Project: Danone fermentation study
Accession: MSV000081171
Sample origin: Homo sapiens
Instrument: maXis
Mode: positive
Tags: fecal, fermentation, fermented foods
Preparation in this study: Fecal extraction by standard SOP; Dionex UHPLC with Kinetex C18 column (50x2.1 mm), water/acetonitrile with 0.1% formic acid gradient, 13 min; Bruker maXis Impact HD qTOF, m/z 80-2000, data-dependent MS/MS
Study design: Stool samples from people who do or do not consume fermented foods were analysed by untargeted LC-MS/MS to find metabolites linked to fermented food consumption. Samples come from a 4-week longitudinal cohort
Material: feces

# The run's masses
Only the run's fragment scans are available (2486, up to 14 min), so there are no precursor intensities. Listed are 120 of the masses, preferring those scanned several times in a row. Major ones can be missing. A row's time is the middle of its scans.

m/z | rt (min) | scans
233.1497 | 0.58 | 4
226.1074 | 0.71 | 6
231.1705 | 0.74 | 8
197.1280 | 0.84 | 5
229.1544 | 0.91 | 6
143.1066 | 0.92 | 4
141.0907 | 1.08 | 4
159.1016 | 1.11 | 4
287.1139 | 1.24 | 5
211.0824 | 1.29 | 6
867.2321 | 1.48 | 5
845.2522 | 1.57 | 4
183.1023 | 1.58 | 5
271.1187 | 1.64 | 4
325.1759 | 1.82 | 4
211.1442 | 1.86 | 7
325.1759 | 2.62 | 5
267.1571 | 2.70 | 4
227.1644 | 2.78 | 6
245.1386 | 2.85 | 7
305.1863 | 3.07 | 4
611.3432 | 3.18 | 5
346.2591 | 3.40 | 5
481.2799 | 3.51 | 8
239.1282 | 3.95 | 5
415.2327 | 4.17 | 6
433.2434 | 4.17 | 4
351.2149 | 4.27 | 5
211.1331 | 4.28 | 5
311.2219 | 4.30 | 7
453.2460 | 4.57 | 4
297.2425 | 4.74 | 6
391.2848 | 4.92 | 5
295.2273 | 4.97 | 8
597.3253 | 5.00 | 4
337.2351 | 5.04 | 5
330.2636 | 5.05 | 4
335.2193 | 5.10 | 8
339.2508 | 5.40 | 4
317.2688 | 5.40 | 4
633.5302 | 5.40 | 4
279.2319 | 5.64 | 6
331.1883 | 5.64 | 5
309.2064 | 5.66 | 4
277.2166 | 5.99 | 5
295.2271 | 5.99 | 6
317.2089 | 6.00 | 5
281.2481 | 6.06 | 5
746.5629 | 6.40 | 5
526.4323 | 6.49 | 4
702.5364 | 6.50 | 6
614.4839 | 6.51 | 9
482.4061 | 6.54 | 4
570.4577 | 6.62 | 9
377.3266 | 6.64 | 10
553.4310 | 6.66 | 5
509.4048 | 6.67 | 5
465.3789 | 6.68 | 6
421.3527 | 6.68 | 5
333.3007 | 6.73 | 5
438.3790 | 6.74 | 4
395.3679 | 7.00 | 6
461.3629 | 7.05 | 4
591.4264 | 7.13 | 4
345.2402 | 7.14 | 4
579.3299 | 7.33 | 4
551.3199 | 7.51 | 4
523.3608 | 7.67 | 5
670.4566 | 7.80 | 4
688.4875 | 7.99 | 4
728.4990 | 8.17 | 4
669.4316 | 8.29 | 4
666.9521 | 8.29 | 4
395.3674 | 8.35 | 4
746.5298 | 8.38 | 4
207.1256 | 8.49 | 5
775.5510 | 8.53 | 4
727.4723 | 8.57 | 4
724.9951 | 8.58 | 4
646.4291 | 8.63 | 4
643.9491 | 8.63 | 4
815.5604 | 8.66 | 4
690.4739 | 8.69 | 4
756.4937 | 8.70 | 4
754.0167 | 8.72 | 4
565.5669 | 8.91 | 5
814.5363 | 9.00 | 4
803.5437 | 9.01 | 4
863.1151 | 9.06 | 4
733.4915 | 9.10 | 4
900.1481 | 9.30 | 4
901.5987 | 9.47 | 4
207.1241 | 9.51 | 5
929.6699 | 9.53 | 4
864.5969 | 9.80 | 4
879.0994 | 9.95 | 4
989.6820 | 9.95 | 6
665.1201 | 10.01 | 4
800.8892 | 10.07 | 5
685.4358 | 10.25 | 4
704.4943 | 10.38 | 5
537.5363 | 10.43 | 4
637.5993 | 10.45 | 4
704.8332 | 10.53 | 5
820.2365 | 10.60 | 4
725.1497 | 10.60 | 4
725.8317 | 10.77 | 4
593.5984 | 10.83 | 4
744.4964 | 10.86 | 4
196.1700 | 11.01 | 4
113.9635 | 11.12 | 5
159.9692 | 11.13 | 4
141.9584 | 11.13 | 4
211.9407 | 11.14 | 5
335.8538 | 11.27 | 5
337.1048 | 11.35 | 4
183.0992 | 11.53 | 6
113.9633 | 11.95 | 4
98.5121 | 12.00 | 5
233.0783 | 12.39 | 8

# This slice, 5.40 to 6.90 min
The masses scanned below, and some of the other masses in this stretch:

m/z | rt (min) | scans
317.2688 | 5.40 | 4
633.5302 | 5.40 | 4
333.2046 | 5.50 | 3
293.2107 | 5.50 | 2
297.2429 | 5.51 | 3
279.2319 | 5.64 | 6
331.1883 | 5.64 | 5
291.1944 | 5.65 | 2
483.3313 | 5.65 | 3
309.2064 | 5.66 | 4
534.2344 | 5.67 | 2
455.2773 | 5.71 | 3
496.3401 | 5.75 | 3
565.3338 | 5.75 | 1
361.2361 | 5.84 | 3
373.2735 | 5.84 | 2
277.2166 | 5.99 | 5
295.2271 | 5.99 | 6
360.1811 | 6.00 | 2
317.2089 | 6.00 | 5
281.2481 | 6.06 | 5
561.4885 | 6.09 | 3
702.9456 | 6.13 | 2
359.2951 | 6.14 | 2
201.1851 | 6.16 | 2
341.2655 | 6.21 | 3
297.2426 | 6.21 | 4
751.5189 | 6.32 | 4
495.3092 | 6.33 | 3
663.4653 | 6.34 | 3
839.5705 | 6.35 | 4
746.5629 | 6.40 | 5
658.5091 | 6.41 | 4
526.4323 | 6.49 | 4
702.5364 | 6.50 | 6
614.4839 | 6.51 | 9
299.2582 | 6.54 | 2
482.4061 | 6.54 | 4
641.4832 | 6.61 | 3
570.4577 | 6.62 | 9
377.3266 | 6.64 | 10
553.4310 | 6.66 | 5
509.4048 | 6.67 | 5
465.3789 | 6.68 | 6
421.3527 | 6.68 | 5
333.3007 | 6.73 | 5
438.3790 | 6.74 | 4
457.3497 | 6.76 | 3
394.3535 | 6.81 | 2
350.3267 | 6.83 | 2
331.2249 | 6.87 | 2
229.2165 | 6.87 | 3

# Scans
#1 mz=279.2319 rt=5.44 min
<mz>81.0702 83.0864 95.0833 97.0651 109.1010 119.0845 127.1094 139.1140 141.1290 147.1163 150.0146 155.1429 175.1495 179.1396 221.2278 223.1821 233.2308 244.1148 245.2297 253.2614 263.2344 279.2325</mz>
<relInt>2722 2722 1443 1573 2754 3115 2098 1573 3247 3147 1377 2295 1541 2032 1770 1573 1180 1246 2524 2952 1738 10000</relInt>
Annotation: The ion is C18H31O2+.

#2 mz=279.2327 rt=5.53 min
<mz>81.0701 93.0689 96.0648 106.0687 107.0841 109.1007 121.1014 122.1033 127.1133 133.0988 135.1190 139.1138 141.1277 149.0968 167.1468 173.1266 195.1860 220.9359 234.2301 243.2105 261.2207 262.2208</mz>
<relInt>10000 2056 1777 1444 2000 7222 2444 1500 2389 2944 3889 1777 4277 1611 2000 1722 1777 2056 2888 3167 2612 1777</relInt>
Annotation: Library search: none. Formula candidates: C18H31O2+ 0.80. Under C18H31O2+: fragments: 261.2207 C18H29O+, 243.2105 C18H27+, 149.0968 C10H13O+, 141.1277 C9H17O+, 121.1014 C9H13+, 109.1007 C8H13+, 93.0689 C7H9+, 81.0701 C6H9+. Neutral losses: 2 H2O to 243.2105.

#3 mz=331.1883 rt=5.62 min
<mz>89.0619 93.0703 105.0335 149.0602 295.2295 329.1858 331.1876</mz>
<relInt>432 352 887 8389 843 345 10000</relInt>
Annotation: Ion formula probably C18H28NaO4+. Confidence 0.86.
Peaks: 93.0703 C7H9+; 105.0335 C7H5O+; 149.0602 C9H9O2+

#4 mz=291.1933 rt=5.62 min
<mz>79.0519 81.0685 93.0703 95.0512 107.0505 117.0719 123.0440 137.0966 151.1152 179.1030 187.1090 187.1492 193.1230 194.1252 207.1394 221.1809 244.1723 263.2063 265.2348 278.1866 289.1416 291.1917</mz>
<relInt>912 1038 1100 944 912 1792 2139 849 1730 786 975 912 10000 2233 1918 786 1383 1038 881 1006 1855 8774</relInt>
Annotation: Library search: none. No formula scored well. Fragments with one fitting formula: 137.0966 C9H13O+, 93.0703 C7H9+.

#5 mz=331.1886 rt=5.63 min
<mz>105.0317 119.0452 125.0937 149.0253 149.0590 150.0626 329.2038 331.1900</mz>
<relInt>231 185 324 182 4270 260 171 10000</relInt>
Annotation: Ion formula probably C18H28NaO4+. Confidence 0.76.
Peaks: 105.0317 C5H6NaO+; 125.0937 C6H14NaO+; 149.0590 C9H9O2+; 331.1900 C18H28NaO4+ (precursor)

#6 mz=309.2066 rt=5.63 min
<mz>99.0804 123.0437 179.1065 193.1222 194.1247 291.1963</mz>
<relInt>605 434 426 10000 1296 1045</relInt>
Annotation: Tentatively the lipid FA 18:4;O2 (C18H28O4, [M+H]+). Confidence 0.56.
Peaks: 99.0804 C6H11O+; 123.0437 C7H7O2+; 179.1065 C11H15O2+; 193.1222 C12H17O2+; 291.1963 C18H27O3+ loss of H2O

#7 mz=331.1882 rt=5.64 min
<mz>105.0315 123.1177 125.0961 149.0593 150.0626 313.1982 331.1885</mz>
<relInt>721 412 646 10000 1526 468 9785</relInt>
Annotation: Comes out with scan 6, and together they fit one molecule, C18H28O4, as [M+H]+ there and [M+Na]+ here. The ion is then C18H28NaO4+.
Peaks: 105.0315 C5H6NaO+; 123.1177 C9H15+; 125.0961 C8H13O+; 149.0593 C9H9O2+; 331.1885 C18H28NaO4+ (precursor)

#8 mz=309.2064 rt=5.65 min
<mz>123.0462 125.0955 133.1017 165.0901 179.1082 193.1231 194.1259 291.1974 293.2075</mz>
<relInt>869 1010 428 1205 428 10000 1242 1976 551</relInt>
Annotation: Tentatively the lipid FA 18:4;O2 (C18H28O4, [M+H]+). Confidence 0.53.
Peaks: 125.0955 C8H13O+; 133.1017 C10H13+; 165.0901 C10H13O2+; 193.1231 C12H17O2+

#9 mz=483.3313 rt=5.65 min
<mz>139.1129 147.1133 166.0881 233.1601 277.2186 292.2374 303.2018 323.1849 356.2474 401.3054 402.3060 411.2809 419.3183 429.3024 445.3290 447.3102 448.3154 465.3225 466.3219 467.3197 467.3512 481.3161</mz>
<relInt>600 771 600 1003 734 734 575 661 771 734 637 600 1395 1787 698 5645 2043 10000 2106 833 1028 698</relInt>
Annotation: Ion formula probably C27H47O7+. Confidence 0.61.
Peaks: 323.1849 C18H27O5+; 401.3054 C26H41O3+; 447.3102 C27H43O5+ loss of 2 H2O; 465.3225 C27H45O6+ loss of H2O

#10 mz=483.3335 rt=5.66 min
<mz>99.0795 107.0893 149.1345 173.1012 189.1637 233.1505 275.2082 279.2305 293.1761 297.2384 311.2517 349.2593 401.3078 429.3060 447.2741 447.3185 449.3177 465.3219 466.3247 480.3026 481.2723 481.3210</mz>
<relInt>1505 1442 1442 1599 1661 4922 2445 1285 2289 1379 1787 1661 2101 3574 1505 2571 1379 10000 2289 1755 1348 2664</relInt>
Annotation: Ion formula probably C27H47O7+. This scan alone may not settle the call.

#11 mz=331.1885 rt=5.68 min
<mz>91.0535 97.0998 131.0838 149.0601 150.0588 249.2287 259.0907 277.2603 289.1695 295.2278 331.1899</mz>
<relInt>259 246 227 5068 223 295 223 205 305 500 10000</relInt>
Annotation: Appears at about the same time as scan 6, and together they fit one molecule, C18H28O4, as [M+H]+ there and [M+Na]+ here. The ion is then C18H28NaO4+.
Peaks: 91.0535 C7H7+; 149.0601 C9H9O2+; 331.1899 C18H28NaO4+ (precursor)

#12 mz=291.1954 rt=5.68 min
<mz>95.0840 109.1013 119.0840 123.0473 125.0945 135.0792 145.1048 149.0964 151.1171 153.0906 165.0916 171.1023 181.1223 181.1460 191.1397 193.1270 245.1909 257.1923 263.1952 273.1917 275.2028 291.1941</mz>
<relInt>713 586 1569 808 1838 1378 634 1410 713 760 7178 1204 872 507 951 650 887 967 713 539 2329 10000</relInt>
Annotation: The ion is C18H27O3+. Confidence 0.99.
Peaks: 109.1013 C8H13+; 149.0964 C10H13O+; 153.0906 C9H13O2+; 165.0916 C10H13O2+; 171.1023 C9H15O3+; 181.1223 C11H17O2+; 245.1909 C17H25O+ loss of CH2O2; 291.1941 C18H27O3+ (precursor)

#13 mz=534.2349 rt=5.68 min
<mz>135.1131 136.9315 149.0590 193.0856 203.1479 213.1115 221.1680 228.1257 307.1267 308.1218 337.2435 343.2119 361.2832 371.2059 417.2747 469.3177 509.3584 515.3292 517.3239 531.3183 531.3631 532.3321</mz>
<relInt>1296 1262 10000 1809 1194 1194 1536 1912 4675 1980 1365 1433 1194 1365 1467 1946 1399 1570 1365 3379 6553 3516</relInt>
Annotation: The ion is C27H36NO10+. This scan alone may not settle the call.

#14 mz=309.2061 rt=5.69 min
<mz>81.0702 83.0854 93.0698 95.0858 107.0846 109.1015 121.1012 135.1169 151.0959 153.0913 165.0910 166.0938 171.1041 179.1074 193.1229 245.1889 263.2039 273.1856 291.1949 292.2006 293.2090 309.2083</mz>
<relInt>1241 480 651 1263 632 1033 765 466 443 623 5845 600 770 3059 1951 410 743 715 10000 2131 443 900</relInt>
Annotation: The ion is C18H29O4+. Confidence 1.00.
Peaks: 81.0702 C6H9+; 83.0854 C6H11+; 93.0698 C7H9+; 95.0858 C7H11+; 107.0846 C8H11+; 109.1015 C8H13+; 121.1012 C9H13+; 135.1169 C10H15+; 151.0959 C6H15O4+; 153.0913 C9H13O2+; 165.0910 C10H13O2+; 179.1074 C11H15O2+; 193.1229 C12H17O2+; 245.1889 C17H25O+ loss of CH2O2 + H2O; 273.1856 C18H25O2+ loss of 2 H2O; 291.1949 C18H27O3+ loss of H2O; 309.2083 C18H29O4+ (precursor)

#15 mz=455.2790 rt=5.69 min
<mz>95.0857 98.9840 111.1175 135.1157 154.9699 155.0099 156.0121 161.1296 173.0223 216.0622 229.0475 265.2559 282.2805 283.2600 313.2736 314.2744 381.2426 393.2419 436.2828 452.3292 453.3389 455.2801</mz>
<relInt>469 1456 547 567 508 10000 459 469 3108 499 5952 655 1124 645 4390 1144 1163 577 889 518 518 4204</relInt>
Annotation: Tentatively the lipid LPG O-15:1 (C21H43O8P, [M+H]+). Confidence 0.63.
Peaks: 95.0857 C7H11+; 98.9840 H4O4P+; 111.1175 C8H15+; 155.0099 C3H8O5P+; 229.0475 C6H14O7P+; 313.2736 C19H37O3+; 393.2419 C19H38O6P+ loss of C2H6O2; 455.2801 C21H44O8P+ (precursor)

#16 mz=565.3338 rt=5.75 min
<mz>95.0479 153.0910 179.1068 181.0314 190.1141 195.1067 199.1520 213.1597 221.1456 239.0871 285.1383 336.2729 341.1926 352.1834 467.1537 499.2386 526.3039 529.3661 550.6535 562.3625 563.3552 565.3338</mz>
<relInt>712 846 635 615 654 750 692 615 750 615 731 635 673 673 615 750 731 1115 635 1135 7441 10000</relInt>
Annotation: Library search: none. No formula scored well.

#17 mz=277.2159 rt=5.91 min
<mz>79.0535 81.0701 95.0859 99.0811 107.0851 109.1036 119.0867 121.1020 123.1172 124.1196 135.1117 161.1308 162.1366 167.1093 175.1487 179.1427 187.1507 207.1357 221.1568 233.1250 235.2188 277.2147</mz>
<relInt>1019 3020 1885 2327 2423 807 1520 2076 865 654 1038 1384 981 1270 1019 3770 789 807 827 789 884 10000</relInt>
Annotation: The ion is C18H29O2+. Confidence 1.00.
Peaks: 79.0535 C6H7+; 81.0701 C6H9+; 95.0859 C7H11+; 99.0811 C6H11O+; 107.0851 C8H11+; 121.1020 C9H13+; 123.1172 C9H15+; 175.1487 C13H19+; 179.1427 C12H19O+ loss of C6H10O; 277.2147 C18H29O2+ (precursor)

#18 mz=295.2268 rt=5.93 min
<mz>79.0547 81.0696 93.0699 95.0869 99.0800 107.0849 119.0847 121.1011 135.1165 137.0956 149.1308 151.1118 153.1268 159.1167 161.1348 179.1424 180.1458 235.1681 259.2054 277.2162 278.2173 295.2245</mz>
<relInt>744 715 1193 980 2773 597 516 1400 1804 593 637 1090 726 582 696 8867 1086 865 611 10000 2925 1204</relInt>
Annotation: FA 18:3;O, C18H30O3, [M+H]+ (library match). (fatty acid).
Peaks: 81.0696 C6H9+; 93.0699 C7H9+; 99.0800 C6H11O+; 107.0849 C8H11+; 119.0847 C9H11+; 121.1011 C9H13+; 135.1165 C10H15+; 137.0956 C9H13O+; 151.1118 C10H15O+; 153.1268 C10H17O+; 159.1167 C12H15+; 179.1424 C12H19O+; 235.1681 C15H23O2+ loss of C3H8O; 259.2054 C18H27O+ loss of 2 H2O; 277.2162 C18H29O2+ loss of H2O; 295.2245 C18H31O3+ (precursor)

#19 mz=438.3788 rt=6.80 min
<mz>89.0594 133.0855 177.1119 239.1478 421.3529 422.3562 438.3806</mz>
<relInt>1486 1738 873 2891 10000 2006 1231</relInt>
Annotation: C23H52NO6+; most likely C23H48O6 as [M+NH4]+. No structure assigned. Confidence 0.97. Class: Organooxygen compounds.
Peaks: 239.1478 C10H23O6+; 421.3529 C23H49O6+ loss of NH3; 438.3806 C23H52NO6+ (precursor)
Candidates for C23H48O6 [M+NH4]+, with the chance of each: 2-[2-[2-[2-(2-tridecoxyethoxy)ethoxy]ethoxy]ethoxy]ethanol, CCCCCCCCCCCCCOCCOCCOCCOCCOCCO 37%; CCCCCCCCCCC(C)COCCOCCOCCOCCOCCO (in silico) 3%; other 60%

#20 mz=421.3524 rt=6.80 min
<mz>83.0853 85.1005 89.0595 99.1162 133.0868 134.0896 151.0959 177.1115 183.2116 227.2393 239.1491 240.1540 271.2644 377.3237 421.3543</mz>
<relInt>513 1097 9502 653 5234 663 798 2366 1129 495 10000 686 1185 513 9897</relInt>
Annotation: Appears at about the same time as scan 19, and the two masses fit one molecule, C23H48O6, as [M+NH4]+ there and [M+H]+ here. The ion is then C23H49O6+.
Peaks: 83.0853 C6H11+; 85.1005 C6H13+; 99.1162 C7H15+; 151.0959 C6H15O4+; 183.2116 C13H27+; 239.1491 C10H23O6+; 271.2644 C17H35O2+; 421.3543 C23H49O6+ (precursor)
Candidates for C23H48O6 [M+H]+, with the chance of each: 2-[2-[2-[2-(2-tridecoxyethoxy)ethoxy]ethoxy]ethoxy]ethanol, CCCCCCCCCCCCCOCCOCCOCCOCCOCCO 46%; CC(C)CC(C)CC(C)CC(C)COCCOCCOCCOCCOCCO 4%; CC(C)CC(C)CCCC(C)CCOCCOCCOCCOCCOCCO 3%; other 47%

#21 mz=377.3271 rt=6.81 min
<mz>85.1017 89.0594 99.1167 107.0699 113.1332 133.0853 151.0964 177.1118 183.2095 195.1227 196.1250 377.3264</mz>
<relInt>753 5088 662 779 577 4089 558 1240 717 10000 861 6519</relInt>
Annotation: The ion is C21H45O5+. Confidence 1.00. Class: Organooxygen compounds.
Peaks: 85.1017 C6H13+; 99.1167 C7H15+; 107.0699 C4H11O3+; 113.1332 C8H17+; 151.0964 C6H15O4+; 195.1227 C8H19O5+; 377.3264 C21H45O5+ (precursor)

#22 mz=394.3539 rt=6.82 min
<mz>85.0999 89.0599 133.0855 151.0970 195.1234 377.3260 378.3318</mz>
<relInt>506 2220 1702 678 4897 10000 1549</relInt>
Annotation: C21H48NO5+; most likely C21H44O5 as [M+NH4]+. No structure assigned. Confidence 0.92. Class: Organooxygen compounds.
Peaks: 151.0970 C6H15O4+; 195.1234 C8H19O5+; 377.3260 C21H45O5+ loss of NH3
Candidates for C21H44O5 [M+NH4]+, with the chance of each: 2-[2-[2-(2-tridecoxyethoxy)ethoxy]ethoxy]ethanol, CCCCCCCCCCCCCOCCOCCOCCOCCO 26%; 2-[2-[2-[2-(11-methyldodecoxy)ethoxy]ethoxy]ethoxy]ethanol, CC(C)CCCCCCCCCCOCCOCCOCCOCCO 3%; other 71%

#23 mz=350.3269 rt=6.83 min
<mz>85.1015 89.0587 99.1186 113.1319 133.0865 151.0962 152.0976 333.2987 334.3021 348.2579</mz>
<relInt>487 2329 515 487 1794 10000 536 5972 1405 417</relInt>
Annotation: C19H44NO4+; most likely C19H40O4 as [M+NH4]+. No structure assigned. Confidence 0.96. Class: Organooxygen compounds.
Peaks: 85.1015 C6H13+; 113.1319 C8H17+; 151.0962 C6H15O4+; 333.2987 C19H41O4+ loss of NH3
Candidates for C19H40O4 [M+NH4]+, with the chance of each: 2-[2-(2-tridecoxyethoxy)ethoxy]ethanol, CCCCCCCCCCCCCOCCOCCOCCO 50%; other 50%

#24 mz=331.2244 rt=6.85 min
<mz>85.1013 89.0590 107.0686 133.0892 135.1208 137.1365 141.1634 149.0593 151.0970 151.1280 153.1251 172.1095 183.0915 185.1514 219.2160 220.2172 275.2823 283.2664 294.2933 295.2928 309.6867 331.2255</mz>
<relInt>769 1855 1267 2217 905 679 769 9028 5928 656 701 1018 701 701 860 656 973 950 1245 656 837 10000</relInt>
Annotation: Ion formula probably C19H32NaO3+. This ion alone may not settle the call.

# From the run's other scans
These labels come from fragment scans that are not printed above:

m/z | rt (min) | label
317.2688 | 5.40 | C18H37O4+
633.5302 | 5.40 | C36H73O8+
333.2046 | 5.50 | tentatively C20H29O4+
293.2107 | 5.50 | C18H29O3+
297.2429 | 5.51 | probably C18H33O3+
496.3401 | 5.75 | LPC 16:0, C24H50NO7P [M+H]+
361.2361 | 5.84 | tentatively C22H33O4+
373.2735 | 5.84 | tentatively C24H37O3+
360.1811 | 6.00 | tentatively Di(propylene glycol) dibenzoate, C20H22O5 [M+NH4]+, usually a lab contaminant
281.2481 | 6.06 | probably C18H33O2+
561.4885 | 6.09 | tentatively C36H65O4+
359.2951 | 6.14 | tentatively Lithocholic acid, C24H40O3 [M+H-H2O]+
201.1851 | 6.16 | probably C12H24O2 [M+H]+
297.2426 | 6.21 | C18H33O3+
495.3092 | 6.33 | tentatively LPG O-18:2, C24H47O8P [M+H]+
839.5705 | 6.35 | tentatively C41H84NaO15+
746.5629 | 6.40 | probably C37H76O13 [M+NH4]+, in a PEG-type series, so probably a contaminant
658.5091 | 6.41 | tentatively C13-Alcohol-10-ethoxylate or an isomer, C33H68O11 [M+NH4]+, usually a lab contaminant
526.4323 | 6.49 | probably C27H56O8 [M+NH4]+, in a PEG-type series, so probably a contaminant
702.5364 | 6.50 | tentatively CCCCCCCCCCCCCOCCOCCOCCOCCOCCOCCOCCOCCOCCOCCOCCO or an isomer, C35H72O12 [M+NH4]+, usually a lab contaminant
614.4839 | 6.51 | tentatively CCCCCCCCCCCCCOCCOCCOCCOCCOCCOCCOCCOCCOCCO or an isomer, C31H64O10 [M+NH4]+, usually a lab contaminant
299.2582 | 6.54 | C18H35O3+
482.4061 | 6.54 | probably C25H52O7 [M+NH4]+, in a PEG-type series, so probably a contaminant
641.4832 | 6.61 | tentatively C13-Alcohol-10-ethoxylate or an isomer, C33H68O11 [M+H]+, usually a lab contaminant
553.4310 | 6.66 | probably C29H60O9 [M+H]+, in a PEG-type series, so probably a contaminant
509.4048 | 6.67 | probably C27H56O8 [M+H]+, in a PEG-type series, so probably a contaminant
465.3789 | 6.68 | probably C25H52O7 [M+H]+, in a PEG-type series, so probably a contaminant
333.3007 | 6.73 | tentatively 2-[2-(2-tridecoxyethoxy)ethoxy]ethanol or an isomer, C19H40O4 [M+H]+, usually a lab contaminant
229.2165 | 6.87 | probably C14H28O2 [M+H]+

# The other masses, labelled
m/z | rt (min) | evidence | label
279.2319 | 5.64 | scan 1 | probably C18H31O2+
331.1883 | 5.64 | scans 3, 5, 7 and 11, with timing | probably [M+Na]+ of the molecule that gives 309.2064 (tentatively FA 18:4;O2)
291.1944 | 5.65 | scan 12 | C18H27O3+
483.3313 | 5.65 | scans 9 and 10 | tentatively C27H47O7+
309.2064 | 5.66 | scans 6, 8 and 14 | tentatively FA 18:4;O2, C18H28O4 [M+H]+
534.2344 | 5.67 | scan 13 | probably C27H36NO10+
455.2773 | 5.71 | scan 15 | tentatively LPG O-15:1, C21H43O8P [M+H]+
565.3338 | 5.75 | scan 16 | unknown
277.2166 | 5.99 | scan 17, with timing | probably [M+H-H2O]+ of the molecule that gives 295.2271 (putatively FA 18:3;O)
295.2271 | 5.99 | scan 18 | putatively FA 18:3;O, C18H30O3 [M+H]+
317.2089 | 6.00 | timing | probably [M+Na]+ of the molecule that gives 295.2271 (putatively FA 18:3;O)
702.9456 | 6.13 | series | likely a PEG-type polymer or detergent, one of a series 44.026 Da apart in neutral mass
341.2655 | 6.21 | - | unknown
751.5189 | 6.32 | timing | probably [M+Na]+ of the molecule that gives 746.5629 (C37H76O13), in a PEG-type series, so probably a contaminant
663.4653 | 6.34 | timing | probably [M+Na]+ of the molecule that gives 658.5091 (tentatively C13-Alcohol-10-ethoxylate or an isomer), usually a lab contaminant
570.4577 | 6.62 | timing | probably [M+NH4]+ of the molecule that gives 553.4310 (C29H60O9), in a PEG-type series, so probably a contaminant
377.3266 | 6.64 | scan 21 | C21H45O5+, in a PEG-type series, so probably a contaminant
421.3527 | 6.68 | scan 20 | probably C23H48O6 [M+H]+, in a PEG-type series, so probably a contaminant
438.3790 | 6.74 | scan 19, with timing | probably [M+NH4]+ of the molecule that gives 421.3527 (C23H48O6), in a PEG-type series, so probably a contaminant
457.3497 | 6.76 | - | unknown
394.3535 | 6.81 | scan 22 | probably C21H44O5 [M+NH4]+, in a PEG-type series, so probably a contaminant
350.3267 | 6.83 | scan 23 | probably C19H40O4 [M+NH4]+, in a PEG-type series, so probably a contaminant
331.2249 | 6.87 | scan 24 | tentatively C19H32NaO3+

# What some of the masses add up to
- At 5.66 min, 2 masses probably come from one molecule, tentatively FA 18:4;O2 (C18H28O4): 309.2064 [M+H]+ and 331.1883 [M+Na]+.
- At 5.99 min, 3 masses probably come from one molecule, putatively FA 18:3;O (C18H30O3): 295.2271 [M+H]+, 317.2089 [M+Na]+ and 277.2166 [M+H-H2O]+.
- At 6.40 min, 2 masses probably come from one molecule, C37H76O13, in a PEG-type series, so probably a contaminant: 746.5629 [M+NH4]+ and 751.5189 [M+Na]+.
- At 6.41 min, 2 masses probably come from one molecule, tentatively C13-Alcohol-10-ethoxylate or an isomer (C33H68O11), usually a lab contaminant: 658.5091 [M+NH4]+ and 663.4653 [M+Na]+.
- At 6.66 min, 2 masses probably come from one molecule, C29H60O9, in a PEG-type series, so probably a contaminant: 553.4310 [M+H]+ and 570.4577 [M+NH4]+.
- At 6.68 min, 2 masses probably come from one molecule, C23H48O6, in a PEG-type series, so probably a contaminant: 421.3527 [M+H]+ and 438.3790 [M+NH4]+.